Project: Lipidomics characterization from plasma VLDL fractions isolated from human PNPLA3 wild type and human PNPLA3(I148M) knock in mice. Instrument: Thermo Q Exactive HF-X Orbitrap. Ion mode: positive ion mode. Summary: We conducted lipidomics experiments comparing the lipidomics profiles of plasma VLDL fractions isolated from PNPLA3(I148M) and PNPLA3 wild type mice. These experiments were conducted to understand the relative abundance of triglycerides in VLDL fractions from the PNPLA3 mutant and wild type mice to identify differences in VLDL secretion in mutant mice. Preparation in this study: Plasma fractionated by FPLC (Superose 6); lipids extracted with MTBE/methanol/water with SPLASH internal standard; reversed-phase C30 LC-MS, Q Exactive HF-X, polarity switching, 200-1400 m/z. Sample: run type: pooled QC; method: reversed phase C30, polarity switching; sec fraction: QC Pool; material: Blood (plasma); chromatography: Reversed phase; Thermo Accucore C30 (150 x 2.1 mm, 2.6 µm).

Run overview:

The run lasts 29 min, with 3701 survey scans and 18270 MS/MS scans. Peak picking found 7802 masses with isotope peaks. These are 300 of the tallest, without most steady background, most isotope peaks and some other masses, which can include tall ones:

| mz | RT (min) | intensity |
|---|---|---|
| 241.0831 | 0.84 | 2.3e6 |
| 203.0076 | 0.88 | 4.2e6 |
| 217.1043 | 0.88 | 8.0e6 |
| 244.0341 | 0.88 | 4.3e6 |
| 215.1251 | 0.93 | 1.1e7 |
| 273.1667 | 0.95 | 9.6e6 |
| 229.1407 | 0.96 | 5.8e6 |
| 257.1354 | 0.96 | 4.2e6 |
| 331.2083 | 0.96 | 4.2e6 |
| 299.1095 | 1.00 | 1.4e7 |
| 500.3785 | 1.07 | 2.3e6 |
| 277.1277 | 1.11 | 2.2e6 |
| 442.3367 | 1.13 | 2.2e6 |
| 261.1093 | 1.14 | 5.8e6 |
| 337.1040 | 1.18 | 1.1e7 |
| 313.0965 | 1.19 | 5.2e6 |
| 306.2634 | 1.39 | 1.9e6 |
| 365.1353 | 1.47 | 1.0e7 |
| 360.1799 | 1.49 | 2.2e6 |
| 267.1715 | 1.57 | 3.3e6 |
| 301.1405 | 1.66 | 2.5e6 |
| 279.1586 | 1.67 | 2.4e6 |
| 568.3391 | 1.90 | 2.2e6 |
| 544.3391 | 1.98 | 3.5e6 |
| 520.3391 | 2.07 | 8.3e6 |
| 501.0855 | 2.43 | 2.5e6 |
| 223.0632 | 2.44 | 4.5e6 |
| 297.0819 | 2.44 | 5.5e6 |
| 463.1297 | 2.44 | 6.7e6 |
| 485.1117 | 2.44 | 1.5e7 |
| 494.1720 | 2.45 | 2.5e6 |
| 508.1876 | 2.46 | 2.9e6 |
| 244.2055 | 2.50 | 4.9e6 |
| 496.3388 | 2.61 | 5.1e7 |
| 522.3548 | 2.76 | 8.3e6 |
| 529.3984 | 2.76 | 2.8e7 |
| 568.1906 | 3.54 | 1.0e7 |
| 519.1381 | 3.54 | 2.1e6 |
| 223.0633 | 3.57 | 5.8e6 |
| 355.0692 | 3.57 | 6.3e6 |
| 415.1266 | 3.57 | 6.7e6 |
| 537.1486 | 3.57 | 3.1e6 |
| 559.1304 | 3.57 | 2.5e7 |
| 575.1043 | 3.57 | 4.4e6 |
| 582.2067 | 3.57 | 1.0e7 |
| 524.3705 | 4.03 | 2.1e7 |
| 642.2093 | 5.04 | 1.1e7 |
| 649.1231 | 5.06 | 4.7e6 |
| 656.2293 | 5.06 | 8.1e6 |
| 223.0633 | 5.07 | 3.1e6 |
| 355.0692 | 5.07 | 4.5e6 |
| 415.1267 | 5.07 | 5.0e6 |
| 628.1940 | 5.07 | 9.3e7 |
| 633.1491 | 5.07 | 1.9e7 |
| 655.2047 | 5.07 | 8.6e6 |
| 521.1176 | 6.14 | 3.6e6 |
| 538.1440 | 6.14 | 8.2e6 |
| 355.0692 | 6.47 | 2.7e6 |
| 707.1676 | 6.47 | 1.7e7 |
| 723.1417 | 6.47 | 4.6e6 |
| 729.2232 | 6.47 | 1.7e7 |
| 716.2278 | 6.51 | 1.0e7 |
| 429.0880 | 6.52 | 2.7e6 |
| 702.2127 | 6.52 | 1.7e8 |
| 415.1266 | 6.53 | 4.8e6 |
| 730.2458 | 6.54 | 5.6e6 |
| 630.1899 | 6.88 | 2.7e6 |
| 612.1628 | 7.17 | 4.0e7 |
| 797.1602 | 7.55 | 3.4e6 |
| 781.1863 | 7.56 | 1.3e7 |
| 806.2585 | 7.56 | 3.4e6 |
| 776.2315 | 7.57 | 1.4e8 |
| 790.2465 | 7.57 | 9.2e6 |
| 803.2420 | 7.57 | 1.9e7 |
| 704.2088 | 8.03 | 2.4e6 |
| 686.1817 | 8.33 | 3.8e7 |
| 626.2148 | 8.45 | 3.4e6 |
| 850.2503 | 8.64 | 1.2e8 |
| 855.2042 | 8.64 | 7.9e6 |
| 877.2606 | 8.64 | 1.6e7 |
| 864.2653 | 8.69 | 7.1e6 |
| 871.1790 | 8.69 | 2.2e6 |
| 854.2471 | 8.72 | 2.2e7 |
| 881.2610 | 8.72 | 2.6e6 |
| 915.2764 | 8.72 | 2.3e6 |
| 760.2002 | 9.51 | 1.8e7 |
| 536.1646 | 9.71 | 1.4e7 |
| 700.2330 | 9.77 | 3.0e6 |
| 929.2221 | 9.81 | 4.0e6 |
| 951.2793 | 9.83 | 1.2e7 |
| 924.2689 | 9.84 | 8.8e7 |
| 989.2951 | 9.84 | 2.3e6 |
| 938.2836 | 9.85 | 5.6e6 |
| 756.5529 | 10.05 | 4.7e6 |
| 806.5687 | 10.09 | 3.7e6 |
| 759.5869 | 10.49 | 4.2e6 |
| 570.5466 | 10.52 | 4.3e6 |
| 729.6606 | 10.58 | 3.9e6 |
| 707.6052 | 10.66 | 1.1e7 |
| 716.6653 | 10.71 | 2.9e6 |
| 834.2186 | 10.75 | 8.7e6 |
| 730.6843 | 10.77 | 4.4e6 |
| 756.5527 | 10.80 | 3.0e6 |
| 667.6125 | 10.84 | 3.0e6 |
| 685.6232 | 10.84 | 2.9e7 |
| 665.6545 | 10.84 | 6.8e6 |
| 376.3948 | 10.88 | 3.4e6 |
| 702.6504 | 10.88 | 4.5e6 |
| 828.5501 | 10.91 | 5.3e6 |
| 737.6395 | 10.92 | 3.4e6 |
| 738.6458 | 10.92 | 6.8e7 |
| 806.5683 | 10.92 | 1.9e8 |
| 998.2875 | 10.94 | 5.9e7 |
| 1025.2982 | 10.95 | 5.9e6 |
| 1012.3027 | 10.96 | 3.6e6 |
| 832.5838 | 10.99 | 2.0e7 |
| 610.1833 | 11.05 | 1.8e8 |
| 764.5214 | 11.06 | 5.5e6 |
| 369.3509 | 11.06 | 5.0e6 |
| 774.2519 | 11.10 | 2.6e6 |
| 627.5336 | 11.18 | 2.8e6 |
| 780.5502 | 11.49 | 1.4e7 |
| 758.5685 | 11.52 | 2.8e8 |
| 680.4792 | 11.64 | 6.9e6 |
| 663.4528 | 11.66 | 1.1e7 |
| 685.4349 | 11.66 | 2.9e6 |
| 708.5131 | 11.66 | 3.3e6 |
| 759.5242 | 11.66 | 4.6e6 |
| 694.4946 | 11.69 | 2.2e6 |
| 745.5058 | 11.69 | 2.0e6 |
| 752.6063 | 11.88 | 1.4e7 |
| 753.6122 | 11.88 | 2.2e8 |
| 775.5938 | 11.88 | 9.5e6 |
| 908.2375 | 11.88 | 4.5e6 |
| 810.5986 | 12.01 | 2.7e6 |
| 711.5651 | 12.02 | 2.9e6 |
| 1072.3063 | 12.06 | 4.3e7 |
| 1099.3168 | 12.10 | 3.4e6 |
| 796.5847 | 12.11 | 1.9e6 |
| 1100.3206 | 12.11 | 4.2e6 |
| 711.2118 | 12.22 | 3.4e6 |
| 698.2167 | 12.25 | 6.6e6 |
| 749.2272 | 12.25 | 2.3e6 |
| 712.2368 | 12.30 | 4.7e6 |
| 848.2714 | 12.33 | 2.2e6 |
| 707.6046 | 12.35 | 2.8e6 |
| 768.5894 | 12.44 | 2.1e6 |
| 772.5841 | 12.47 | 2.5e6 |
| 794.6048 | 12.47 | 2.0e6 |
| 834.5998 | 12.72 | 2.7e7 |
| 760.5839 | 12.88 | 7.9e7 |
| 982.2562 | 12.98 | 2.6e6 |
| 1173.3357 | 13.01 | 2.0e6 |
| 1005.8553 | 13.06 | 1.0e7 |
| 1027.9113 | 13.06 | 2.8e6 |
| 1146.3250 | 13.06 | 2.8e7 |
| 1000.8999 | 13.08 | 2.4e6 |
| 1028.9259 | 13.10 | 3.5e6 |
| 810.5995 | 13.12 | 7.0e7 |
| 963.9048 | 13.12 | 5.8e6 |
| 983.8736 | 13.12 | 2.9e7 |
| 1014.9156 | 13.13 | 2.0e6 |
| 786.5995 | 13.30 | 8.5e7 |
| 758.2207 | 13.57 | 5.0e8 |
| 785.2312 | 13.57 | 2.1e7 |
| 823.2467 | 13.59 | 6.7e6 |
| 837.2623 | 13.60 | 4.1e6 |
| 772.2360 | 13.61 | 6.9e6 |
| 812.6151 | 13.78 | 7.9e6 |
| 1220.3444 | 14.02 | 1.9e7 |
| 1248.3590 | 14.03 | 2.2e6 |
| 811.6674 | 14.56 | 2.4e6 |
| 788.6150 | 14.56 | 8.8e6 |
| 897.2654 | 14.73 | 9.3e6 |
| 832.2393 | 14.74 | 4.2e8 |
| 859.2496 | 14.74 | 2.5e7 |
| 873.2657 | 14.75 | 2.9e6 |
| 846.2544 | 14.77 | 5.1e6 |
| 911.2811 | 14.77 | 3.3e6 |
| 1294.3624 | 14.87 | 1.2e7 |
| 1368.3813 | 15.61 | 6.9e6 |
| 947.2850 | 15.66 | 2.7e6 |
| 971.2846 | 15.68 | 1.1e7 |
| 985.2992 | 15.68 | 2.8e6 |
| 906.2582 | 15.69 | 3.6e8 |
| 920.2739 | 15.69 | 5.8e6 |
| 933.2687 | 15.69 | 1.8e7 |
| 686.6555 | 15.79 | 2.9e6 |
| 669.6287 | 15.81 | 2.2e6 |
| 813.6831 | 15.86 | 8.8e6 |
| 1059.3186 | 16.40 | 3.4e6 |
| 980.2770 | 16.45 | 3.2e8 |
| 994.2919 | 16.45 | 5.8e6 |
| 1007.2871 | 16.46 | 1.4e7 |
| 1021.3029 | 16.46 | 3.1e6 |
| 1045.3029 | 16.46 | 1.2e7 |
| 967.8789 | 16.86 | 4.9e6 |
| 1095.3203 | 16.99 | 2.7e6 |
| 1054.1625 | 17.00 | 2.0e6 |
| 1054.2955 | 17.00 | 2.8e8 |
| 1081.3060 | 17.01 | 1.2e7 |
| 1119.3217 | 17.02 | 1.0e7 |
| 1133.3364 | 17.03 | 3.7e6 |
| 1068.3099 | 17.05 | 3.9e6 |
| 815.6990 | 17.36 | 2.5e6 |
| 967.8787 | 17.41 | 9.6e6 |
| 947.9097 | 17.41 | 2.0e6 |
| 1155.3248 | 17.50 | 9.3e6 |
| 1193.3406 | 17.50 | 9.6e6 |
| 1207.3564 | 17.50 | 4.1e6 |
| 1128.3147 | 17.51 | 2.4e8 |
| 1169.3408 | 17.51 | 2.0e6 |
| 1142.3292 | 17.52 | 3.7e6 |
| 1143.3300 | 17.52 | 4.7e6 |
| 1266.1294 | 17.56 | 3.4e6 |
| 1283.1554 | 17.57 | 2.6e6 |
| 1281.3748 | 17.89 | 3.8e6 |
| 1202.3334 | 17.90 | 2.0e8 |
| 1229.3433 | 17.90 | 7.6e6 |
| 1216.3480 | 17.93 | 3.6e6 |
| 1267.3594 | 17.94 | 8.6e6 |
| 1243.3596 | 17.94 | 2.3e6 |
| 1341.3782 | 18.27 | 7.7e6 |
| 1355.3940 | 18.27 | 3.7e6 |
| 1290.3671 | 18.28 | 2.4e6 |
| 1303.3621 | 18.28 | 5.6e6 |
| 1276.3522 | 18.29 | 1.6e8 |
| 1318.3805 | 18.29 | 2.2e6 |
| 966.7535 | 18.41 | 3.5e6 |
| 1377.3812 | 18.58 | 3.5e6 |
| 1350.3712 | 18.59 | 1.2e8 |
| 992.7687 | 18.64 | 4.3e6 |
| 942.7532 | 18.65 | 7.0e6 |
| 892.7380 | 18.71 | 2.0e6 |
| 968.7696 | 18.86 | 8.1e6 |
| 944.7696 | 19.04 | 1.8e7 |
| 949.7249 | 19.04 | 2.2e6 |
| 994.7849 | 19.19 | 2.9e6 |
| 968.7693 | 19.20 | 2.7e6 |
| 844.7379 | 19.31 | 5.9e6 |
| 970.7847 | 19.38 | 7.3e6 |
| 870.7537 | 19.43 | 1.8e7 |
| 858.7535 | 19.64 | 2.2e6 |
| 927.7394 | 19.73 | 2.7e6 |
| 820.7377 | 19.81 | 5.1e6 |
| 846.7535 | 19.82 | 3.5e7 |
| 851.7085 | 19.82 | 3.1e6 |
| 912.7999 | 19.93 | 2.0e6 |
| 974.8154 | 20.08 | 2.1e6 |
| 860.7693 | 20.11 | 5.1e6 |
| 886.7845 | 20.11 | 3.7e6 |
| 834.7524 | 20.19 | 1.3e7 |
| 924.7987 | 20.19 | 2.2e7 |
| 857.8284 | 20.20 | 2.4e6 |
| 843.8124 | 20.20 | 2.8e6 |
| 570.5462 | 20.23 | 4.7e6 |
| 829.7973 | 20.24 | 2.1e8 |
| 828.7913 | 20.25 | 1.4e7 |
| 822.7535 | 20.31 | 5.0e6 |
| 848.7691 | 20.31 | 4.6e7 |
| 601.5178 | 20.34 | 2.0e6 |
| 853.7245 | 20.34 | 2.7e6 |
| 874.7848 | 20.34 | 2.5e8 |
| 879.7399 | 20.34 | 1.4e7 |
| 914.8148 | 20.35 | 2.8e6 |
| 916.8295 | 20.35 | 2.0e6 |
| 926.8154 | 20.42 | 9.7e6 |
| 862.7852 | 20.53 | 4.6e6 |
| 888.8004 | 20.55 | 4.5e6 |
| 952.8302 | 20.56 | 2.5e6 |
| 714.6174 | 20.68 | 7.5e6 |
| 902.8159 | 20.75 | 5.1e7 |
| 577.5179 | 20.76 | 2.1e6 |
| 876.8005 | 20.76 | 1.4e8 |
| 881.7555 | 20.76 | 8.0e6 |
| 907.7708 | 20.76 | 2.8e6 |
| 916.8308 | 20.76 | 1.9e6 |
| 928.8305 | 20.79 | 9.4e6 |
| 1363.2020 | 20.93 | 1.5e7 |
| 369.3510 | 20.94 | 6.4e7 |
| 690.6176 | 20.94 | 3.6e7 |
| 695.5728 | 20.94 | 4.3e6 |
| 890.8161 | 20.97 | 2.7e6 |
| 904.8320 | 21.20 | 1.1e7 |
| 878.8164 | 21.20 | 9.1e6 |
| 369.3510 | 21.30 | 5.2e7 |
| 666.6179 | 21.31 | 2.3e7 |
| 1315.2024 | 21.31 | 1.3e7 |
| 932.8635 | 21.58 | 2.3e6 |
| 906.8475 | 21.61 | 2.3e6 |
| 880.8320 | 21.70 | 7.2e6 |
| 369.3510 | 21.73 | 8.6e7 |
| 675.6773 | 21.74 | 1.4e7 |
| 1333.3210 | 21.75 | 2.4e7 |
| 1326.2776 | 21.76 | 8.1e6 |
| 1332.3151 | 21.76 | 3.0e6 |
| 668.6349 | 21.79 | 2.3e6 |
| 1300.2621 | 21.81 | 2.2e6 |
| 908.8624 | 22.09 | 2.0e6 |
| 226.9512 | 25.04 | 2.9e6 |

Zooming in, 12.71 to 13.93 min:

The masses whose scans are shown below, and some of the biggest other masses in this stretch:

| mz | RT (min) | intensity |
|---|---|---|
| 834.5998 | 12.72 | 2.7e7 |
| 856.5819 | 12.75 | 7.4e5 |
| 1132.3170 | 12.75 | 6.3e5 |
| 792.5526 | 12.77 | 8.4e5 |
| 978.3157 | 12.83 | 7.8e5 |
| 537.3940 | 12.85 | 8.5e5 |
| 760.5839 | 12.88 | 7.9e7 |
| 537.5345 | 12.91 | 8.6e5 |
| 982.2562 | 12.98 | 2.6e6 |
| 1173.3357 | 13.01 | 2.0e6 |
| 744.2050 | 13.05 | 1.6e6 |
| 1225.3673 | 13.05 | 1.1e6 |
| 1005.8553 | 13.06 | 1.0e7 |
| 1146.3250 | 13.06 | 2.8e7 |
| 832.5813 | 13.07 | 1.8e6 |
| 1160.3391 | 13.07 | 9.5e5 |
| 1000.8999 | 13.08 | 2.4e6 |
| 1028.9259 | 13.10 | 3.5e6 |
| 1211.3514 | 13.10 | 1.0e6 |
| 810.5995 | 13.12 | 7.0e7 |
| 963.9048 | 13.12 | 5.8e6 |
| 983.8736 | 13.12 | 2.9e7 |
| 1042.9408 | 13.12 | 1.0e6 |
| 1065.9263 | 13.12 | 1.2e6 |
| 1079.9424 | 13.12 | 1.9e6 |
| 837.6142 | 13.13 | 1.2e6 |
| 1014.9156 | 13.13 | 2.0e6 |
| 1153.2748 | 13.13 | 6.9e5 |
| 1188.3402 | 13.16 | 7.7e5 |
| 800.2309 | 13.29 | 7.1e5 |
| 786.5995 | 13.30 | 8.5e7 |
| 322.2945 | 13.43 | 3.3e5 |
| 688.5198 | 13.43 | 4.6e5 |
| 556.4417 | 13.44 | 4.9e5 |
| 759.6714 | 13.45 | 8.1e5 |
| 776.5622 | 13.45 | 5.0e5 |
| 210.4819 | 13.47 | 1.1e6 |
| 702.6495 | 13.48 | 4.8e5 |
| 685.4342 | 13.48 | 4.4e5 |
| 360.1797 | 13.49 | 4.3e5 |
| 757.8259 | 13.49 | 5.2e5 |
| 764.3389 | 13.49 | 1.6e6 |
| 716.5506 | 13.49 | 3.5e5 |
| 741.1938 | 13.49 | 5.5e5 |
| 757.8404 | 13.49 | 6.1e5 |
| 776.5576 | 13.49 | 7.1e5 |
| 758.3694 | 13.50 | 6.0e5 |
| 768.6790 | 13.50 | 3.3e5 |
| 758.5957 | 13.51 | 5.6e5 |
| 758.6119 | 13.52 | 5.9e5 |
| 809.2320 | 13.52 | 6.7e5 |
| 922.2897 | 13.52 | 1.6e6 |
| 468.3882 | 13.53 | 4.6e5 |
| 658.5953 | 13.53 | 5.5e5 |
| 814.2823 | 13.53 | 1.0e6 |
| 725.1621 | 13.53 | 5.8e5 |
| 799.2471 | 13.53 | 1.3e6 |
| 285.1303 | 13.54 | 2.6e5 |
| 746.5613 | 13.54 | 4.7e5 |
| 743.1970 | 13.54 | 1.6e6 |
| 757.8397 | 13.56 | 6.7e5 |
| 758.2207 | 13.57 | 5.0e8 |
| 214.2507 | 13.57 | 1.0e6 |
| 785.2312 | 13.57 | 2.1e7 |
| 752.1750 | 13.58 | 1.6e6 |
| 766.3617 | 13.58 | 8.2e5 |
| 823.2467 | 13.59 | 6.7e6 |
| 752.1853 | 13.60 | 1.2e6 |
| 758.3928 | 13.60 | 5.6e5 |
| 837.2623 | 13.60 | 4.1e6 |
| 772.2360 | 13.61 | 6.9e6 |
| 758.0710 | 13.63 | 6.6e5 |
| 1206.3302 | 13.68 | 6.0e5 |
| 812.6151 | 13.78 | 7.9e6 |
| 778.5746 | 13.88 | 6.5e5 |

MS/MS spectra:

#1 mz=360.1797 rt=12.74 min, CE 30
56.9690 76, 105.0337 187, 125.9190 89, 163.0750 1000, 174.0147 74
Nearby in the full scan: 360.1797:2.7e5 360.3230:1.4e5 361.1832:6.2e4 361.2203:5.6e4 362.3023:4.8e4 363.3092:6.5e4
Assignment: Tentative composition C20H26NO5+.
Ranked candidates for C20H22O5 [M+NH4]+: Di(propylene glycol) dibenzoate, CC(COCC(C)OC(=O)c1ccccc1)OC(=O)c1ccccc1: 0.36; 2-(2-benzoyloxypropoxy)propyl benzoate, CC(COC(=O)c1ccccc1)OCC(C)OC(=O)c1ccccc1: 0.05; none of these: 0.59
Peak formulas, by exact mass: m/z 105.0337 C7H5O+; m/z 163.0750 C10H11O2+ (C10H15NO3 lost)

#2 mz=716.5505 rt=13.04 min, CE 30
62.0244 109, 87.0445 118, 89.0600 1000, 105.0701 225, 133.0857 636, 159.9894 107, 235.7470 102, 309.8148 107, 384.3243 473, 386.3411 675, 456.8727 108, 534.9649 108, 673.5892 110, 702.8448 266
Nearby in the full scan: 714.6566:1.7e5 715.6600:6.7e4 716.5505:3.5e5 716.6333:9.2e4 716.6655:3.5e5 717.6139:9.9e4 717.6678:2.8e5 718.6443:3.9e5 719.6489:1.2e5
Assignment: Tentative composition C36H78NO12+. The call may need more than this one scan. The spectrum may be mixed.
Peak formulas, by exact mass: m/z 87.0445 C4H7O2+; m/z 89.0600 C4H9O2+; m/z 105.0701 C8H9+; m/z 133.0857 C6H13O3+; m/z 386.3411 C26H44NO+

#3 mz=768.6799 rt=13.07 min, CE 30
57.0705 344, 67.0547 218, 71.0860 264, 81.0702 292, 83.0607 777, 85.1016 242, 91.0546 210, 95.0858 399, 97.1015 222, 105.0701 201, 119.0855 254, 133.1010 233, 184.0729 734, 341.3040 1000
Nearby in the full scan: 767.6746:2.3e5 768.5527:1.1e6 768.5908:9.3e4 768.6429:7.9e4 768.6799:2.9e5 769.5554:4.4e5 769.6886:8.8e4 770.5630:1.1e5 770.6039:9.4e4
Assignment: Low-mass fragments fit 133.1010 C10H13+, 119.0855 C9H11+, 105.0701 C8H9+, 97.1015 C7H13+, 95.0858 C7H11+, 91.0546 C7H7+, 85.1016 C6H13+, 83.0607 C4H7N2+, 81.0702 C6H9+, 71.0860 C5H11+, 67.0547 C5H7+. Possible markers: 91.0546 (benzyl or tropylium). The spectrum may be mixed.

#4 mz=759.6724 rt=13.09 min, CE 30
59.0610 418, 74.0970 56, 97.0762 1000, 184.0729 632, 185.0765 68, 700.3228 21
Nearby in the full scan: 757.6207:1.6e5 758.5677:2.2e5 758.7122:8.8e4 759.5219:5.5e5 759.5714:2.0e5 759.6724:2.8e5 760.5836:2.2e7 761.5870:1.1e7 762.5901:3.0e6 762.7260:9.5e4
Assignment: Low-mass fragments fit 97.0762 C5H9N2+, 74.0970 C4H12N+. The spectrum may be mixed.

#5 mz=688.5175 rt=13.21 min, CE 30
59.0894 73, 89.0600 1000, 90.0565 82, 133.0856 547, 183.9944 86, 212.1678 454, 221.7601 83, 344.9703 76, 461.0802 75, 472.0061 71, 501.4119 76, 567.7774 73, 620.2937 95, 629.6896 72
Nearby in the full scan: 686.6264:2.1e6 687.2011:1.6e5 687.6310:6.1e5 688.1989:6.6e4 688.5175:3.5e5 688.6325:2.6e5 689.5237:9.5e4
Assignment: Low-mass fragments fit 133.0856 C6H13O3+, 89.0600 C4H9O2+. Possible markers: 133.0856 (polyethylene glycol unit), 89.0600 (polyethylene glycol unit).

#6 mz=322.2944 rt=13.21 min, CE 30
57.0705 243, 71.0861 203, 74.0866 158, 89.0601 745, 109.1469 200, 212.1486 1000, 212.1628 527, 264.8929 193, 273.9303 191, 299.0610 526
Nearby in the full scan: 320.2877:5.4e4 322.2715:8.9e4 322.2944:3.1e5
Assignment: Low-mass fragments fit 89.0601 C4H9O2+, 71.0861 C5H11+. Possible markers: 89.0601 (polyethylene glycol unit).

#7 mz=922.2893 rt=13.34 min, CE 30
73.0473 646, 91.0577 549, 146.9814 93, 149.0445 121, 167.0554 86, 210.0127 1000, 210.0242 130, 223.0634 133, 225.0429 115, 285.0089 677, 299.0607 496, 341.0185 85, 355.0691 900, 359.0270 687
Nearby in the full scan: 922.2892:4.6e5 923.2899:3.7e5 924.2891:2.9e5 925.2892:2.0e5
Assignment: Reads as siloxane background ion.

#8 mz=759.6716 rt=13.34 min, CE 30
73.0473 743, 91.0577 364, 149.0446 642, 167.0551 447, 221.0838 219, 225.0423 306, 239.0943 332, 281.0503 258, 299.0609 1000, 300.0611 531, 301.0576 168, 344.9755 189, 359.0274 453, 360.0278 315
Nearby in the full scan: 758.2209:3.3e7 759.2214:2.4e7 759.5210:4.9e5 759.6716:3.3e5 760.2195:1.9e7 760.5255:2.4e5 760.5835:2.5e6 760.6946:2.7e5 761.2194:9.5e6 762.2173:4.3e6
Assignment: Low-mass fragments fit 149.0446 C5H9O5+. The spectrum may be mixed.

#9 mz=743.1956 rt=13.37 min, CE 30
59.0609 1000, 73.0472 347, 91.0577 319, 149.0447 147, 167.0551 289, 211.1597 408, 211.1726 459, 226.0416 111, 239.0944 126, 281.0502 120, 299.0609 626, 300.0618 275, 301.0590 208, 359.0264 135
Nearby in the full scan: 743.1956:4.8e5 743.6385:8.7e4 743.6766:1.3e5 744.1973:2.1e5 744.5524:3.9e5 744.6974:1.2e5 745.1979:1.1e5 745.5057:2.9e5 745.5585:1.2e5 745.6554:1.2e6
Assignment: Low-mass fragments fit 149.0447 C5H9O5+, 59.0609 C2H7N2+.

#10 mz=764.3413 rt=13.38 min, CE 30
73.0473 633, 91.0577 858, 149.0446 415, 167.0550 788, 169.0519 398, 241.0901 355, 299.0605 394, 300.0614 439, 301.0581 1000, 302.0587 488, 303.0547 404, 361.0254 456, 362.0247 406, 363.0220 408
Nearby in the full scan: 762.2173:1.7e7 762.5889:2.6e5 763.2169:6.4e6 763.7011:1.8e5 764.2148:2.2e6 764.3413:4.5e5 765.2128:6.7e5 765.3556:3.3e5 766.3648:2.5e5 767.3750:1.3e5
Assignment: Low-mass fragments fit 149.0446 C5H9O5+. The spectrum may be mixed.

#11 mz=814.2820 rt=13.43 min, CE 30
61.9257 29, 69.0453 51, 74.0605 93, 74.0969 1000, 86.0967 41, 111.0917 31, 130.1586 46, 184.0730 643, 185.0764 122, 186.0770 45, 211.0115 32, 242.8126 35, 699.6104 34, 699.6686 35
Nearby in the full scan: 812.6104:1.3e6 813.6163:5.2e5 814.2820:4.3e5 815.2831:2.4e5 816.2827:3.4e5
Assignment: Low-mass fragments fit 74.0969 C4H12N+, 74.0605 C3H8NO+, 69.0453 C3H5N2+.

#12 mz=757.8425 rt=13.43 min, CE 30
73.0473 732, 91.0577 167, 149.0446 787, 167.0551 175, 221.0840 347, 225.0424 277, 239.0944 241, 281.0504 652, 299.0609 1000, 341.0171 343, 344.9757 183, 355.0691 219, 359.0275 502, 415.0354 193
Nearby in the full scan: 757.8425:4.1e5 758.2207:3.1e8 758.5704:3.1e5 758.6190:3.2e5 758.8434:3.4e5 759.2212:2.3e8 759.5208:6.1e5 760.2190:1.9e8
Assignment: Low-mass fragments fit 149.0446 C5H9O5+. The spectrum may be mixed.

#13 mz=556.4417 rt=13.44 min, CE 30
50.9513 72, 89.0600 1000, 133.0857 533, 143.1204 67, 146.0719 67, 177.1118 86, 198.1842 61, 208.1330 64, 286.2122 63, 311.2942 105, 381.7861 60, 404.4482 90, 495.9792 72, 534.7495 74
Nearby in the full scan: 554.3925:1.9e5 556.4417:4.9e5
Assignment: Tentative composition C28H62NO9+. The call may need more than this one scan.
Ranked candidates for C28H58O9 [M+NH4]+: Octaethylene glycol monododecyl ether, CCCCCCCCCCCCOCCOCCOCCOCCOCCOCCOCCOCCO: 0.37; none of these: 0.63
Peak formulas, by exact mass: m/z 89.0600 C4H9O2+; m/z 133.0857 C6H13O3+; m/z 177.1118 C8H17O4+; m/z 208.1330 C12H18NO2+

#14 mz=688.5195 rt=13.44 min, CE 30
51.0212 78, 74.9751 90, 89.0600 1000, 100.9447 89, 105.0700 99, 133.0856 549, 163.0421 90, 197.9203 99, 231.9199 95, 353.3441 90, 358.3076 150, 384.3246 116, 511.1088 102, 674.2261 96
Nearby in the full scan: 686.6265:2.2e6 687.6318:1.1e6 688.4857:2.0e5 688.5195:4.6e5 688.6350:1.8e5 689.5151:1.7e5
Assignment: C34H74NO12+; most likely C34H70O12 as [M+NH4]+. No structure assigned.
Ranked candidates for C34H70O12 [M+NH4]+: CCCCCCCCCCCCOCCOCCOCCOCCOCCOCCOCCOCCOCCOCCOCCO: 0.30; CCCCCCCOCCOCCOCCOCCOCCOCCOCCOCCOCCOCCOCCOCCCCC: 0.05; CCCCCCOCCOCCOCCOCCOCCOCCOCCOCCOCCOCCOCCOCCCCCC: 0.05; CCCCCCCCCOCCOCCOCCOCCOCCOCCOCCOCCOCCOCCOCCOCCC: 0.04; CCCCCCCCOCCOCCOCCOCCOCCOCCOCCOCCOCCOCCOCCOCCCC: 0.04; none of these: 0.52
Peak formulas, by exact mass: m/z 89.0600 C4H9O2+; m/z 105.0700 C8H9+; m/z 133.0856 C6H13O3+

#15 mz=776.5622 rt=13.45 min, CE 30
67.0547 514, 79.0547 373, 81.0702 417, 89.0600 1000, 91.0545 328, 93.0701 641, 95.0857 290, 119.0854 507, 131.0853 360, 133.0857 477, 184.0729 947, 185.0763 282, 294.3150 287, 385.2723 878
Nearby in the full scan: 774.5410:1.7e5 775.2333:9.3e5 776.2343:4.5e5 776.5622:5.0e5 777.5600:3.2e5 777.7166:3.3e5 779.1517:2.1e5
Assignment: Low-mass fragments fit 133.0857 C6H13O3+, 131.0853 C10H11+, 119.0854 C9H11+, 95.0857 C7H11+, 93.0701 C7H9+, 91.0545 C7H7+, 89.0600 C4H9O2+, 81.0702 C6H9+, 79.0547 C6H7+, 67.0547 C5H7+. Possible markers: 133.0857 (polyethylene glycol unit), 91.0545 (benzyl or tropylium), 89.0600 (polyethylene glycol unit).

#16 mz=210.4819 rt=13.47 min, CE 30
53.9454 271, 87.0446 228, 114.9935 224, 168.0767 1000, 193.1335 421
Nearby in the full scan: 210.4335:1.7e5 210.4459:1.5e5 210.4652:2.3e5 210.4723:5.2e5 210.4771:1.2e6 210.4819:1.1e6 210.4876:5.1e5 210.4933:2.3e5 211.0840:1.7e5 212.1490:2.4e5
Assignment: Not annotated. The spectrum may be mixed.

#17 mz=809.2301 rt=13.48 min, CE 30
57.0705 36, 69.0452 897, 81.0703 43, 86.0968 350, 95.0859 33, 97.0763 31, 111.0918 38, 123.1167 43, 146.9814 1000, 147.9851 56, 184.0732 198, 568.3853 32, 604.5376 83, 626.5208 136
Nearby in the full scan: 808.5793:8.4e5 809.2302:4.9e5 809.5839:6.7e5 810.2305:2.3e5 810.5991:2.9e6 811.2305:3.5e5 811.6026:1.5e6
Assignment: Low-mass fragments fit 86.0968 C5H12N+, 69.0452 C3H5N2+. The spectrum may be mixed.

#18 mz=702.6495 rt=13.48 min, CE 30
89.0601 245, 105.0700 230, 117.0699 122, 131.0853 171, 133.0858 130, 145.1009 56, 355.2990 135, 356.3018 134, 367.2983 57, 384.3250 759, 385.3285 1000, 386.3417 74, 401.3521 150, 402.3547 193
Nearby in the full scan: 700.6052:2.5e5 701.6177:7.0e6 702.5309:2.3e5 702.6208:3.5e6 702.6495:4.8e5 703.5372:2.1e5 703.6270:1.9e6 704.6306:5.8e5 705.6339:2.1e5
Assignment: Low-mass fragments fit 145.1009 C11H13+, 133.0858 C6H13O3+, 131.0853 C10H11+, 117.0699 C9H9+, 105.0700 C8H9+, 89.0601 C4H9O2+. Possible markers: 89.0601 (polyethylene glycol unit). The spectrum may be mixed.

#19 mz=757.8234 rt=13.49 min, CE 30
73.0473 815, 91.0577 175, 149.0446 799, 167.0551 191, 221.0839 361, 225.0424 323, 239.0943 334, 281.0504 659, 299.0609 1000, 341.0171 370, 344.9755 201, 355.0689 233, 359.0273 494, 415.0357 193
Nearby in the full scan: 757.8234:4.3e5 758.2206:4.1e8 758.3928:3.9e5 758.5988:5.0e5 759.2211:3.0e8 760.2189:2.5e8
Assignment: Low-mass fragments fit 149.0446 C5H9O5+. The spectrum may be mixed.

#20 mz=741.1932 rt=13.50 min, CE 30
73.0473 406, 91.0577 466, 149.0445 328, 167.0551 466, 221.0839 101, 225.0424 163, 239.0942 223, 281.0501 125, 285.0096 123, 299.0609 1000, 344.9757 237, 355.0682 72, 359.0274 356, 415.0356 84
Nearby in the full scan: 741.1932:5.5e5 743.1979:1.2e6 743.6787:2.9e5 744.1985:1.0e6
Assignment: Low-mass fragments fit 149.0445 C5H9O5+.

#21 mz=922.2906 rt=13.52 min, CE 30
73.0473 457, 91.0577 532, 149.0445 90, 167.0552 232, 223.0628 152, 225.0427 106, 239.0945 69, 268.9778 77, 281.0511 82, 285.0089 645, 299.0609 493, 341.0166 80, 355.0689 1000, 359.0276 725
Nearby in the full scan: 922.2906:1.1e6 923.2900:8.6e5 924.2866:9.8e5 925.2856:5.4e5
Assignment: Reads as siloxane background ion.

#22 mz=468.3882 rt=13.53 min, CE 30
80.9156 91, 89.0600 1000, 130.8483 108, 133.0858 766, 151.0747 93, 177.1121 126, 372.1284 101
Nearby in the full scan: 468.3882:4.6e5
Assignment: C24H54NO7+; most likely C24H50O7 as [M+NH4]+. No structure assigned.
Ranked candidates for C24H50O7 [M+NH4]+: Hexaethylene glycol monododecyl ether, CCCCCCCCCCCCOCCOCCOCCOCCOCCOCCO: 0.09; CCCCCCCCCCC(C)OCCOCCOCCOCCOCCOCCO (in silico): 0.05; CCCCCCCC(CCCC)OCCOCCOCCOCCOCCOCCO: 0.04; none of these: 0.82
Peak formulas, by exact mass: m/z 151.0747 C9H11O2+

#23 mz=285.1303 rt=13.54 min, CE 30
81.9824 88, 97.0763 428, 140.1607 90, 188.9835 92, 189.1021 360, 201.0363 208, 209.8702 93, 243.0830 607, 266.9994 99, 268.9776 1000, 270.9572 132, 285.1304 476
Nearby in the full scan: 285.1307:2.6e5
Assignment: Mass differences fit C3H6 to 243.0830.

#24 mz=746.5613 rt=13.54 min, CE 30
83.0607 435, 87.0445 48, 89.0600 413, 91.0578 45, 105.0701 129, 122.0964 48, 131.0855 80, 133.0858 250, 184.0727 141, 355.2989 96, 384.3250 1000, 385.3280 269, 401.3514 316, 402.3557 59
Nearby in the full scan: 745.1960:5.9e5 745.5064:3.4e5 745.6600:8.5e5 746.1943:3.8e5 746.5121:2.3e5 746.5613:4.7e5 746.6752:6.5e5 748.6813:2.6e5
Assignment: Tentative composition C37H80NO13+. The call may need more than this one scan. The spectrum may be mixed.
Peak formulas, by exact mass: m/z 87.0445 C4H7O2+; m/z 89.0600 C4H9O2+; m/z 105.0701 C8H9+; m/z 131.0855 C10H11+; m/z 133.0858 C6H13O3+; m/z 355.2989 C25H39O+

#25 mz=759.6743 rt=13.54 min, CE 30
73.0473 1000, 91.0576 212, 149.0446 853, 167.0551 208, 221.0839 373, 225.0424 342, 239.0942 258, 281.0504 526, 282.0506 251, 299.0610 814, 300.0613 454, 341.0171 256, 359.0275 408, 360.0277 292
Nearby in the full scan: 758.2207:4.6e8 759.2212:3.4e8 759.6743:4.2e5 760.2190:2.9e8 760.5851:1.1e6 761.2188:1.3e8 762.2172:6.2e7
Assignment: Low-mass fragments fit 149.0446 C5H9O5+. The spectrum may be mixed.

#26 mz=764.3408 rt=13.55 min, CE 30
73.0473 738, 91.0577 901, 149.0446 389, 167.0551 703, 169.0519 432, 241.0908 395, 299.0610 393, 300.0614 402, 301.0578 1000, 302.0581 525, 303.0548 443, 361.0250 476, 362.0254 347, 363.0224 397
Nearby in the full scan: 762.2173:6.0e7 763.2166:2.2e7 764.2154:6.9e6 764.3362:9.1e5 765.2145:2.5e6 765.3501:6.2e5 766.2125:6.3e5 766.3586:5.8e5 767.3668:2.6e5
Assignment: Low-mass fragments fit 149.0446 C5H9O5+. The spectrum may be mixed.

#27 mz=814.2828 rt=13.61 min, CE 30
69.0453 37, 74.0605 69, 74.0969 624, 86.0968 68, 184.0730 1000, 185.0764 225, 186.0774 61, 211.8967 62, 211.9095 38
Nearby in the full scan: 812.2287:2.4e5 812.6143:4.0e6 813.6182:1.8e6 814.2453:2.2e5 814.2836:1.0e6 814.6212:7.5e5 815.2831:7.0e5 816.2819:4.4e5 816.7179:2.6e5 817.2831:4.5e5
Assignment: Low-mass fragments fit 86.0968 C5H12N+, 74.0969 C4H12N+, 74.0605 C3H8NO+.

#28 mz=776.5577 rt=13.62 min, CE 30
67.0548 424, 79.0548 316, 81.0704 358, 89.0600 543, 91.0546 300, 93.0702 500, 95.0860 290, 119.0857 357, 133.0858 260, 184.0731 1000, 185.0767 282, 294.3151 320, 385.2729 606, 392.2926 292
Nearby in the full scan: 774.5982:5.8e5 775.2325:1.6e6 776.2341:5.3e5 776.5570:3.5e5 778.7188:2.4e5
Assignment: The ion is C45H79NO7P+.
Peak formulas, by exact mass: m/z 67.0548 C5H7+; m/z 79.0548 C6H7+; m/z 81.0704 C6H9+; m/z 91.0546 C7H7+; m/z 93.0702 C7H9+; m/z 95.0860 C7H11+; m/z 119.0857 C9H11+; m/z 184.0731 C5H15NO4P+; m/z 294.3151 C20H40N+; m/z 385.2729 C18H42O6P+; m/z 392.2926 C20H43NO4P+

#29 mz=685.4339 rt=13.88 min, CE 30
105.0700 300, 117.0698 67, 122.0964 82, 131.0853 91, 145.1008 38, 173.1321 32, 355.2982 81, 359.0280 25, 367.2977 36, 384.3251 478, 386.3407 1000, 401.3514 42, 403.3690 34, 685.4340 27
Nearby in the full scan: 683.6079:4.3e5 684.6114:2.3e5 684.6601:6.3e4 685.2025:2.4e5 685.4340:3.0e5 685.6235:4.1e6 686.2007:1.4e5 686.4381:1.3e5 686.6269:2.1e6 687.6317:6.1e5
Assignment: Tentative composition C42H63NaO4P+. Another ion of the same compound would help confirm this. The spectrum may be mixed.

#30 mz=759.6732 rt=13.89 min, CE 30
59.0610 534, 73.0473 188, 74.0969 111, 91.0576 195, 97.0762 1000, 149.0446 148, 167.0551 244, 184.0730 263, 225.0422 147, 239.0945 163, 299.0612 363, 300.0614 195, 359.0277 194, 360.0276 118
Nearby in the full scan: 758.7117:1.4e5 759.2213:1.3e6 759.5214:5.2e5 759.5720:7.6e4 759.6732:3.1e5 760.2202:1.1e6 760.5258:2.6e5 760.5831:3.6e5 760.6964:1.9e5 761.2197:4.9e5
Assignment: Reads as siloxane background ion. This scan alone may not settle the call. The spectrum may be mixed.

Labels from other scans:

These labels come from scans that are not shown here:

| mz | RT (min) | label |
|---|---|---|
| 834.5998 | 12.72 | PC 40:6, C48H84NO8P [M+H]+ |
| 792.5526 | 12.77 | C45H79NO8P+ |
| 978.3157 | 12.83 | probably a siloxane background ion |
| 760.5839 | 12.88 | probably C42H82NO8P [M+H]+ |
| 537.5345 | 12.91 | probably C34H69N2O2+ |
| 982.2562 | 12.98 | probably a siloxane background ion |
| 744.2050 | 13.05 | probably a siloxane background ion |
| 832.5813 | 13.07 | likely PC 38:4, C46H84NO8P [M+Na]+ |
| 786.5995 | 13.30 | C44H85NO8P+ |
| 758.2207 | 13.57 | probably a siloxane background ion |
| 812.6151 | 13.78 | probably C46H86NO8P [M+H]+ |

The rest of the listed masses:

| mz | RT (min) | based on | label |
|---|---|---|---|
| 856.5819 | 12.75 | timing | probably [M+Na]+ of the molecule that gives 834.5998 (PC 40:6) |
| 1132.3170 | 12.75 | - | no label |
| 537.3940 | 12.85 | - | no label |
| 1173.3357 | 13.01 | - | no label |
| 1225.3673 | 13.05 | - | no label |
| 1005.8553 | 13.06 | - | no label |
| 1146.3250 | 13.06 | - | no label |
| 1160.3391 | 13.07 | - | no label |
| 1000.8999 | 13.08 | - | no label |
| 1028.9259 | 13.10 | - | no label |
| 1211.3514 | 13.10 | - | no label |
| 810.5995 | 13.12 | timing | probably [M+H]+ of the molecule that gives 832.5813 (likely PC 38:4) |
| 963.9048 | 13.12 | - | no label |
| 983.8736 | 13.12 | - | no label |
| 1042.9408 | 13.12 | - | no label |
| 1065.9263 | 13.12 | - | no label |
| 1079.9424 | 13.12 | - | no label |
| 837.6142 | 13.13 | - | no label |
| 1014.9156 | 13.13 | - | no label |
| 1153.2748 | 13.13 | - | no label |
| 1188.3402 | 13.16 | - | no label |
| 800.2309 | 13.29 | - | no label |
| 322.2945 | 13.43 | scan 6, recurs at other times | no label (perhaps background, or a peak's tail) |
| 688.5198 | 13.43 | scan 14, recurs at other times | probably C34H70O12 [M+NH4]+ (perhaps background, or a peak's tail) |
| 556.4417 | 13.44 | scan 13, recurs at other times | tentatively C28H62NO9+ (perhaps background, or a peak's tail) |
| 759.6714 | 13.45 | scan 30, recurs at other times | probably a siloxane background ion (perhaps background, or a peak's tail) |
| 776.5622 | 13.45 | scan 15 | no label |
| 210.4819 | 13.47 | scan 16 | no label |
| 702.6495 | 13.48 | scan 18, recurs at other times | no label (perhaps background, or a peak's tail) |
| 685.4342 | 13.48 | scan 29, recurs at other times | tentatively C42H63NaO4P+ (the spectrum may be mixed) (perhaps background, or a peak's tail) |
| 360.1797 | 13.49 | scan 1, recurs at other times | tentatively C20H26NO5+ (perhaps background, or a peak's tail) |
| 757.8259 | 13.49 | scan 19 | no label |
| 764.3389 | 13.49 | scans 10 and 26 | no label |
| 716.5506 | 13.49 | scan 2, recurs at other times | tentatively C36H78NO12+ (the spectrum may be mixed) (perhaps background, or a peak's tail) |
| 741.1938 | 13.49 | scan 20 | no label |
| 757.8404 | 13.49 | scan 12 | no label |
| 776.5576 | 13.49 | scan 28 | C45H79NO7P+ |
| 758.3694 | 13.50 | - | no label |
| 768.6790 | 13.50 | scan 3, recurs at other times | no label (perhaps background, or a peak's tail) |
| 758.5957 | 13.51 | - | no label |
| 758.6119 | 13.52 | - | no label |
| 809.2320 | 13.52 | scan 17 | no label |
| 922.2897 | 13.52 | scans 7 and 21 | probably a siloxane background ion |
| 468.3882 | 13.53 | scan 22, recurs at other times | probably C24H50O7 [M+NH4]+ (perhaps background, or a peak's tail) |
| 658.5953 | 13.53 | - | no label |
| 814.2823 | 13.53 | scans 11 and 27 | no label |
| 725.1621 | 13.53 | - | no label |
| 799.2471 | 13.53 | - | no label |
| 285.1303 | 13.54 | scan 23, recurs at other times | no label (perhaps background, or a peak's tail) |
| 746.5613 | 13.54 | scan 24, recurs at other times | tentatively C37H80NO13+ (the spectrum may be mixed) (perhaps background, or a peak's tail) |
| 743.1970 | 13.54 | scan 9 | no label |
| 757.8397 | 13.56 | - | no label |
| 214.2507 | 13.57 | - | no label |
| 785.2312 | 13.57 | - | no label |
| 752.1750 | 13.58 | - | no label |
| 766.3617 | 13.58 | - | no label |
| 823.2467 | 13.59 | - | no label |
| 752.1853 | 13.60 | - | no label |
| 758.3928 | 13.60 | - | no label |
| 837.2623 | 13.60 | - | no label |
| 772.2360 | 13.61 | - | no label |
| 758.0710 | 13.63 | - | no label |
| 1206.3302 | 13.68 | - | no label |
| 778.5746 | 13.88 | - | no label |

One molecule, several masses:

- At 12.72 min, 2 masses probably come from one molecule, PC 40:6 (C48H84NO8P): 834.5998 [M+H]+ and 856.5819 [M+Na]+.
- At 13.07 min, 2 masses probably come from one molecule, likely PC 38:4 (C46H84NO8P): 832.5813 [M+Na]+ and 810.5995 [M+H]+.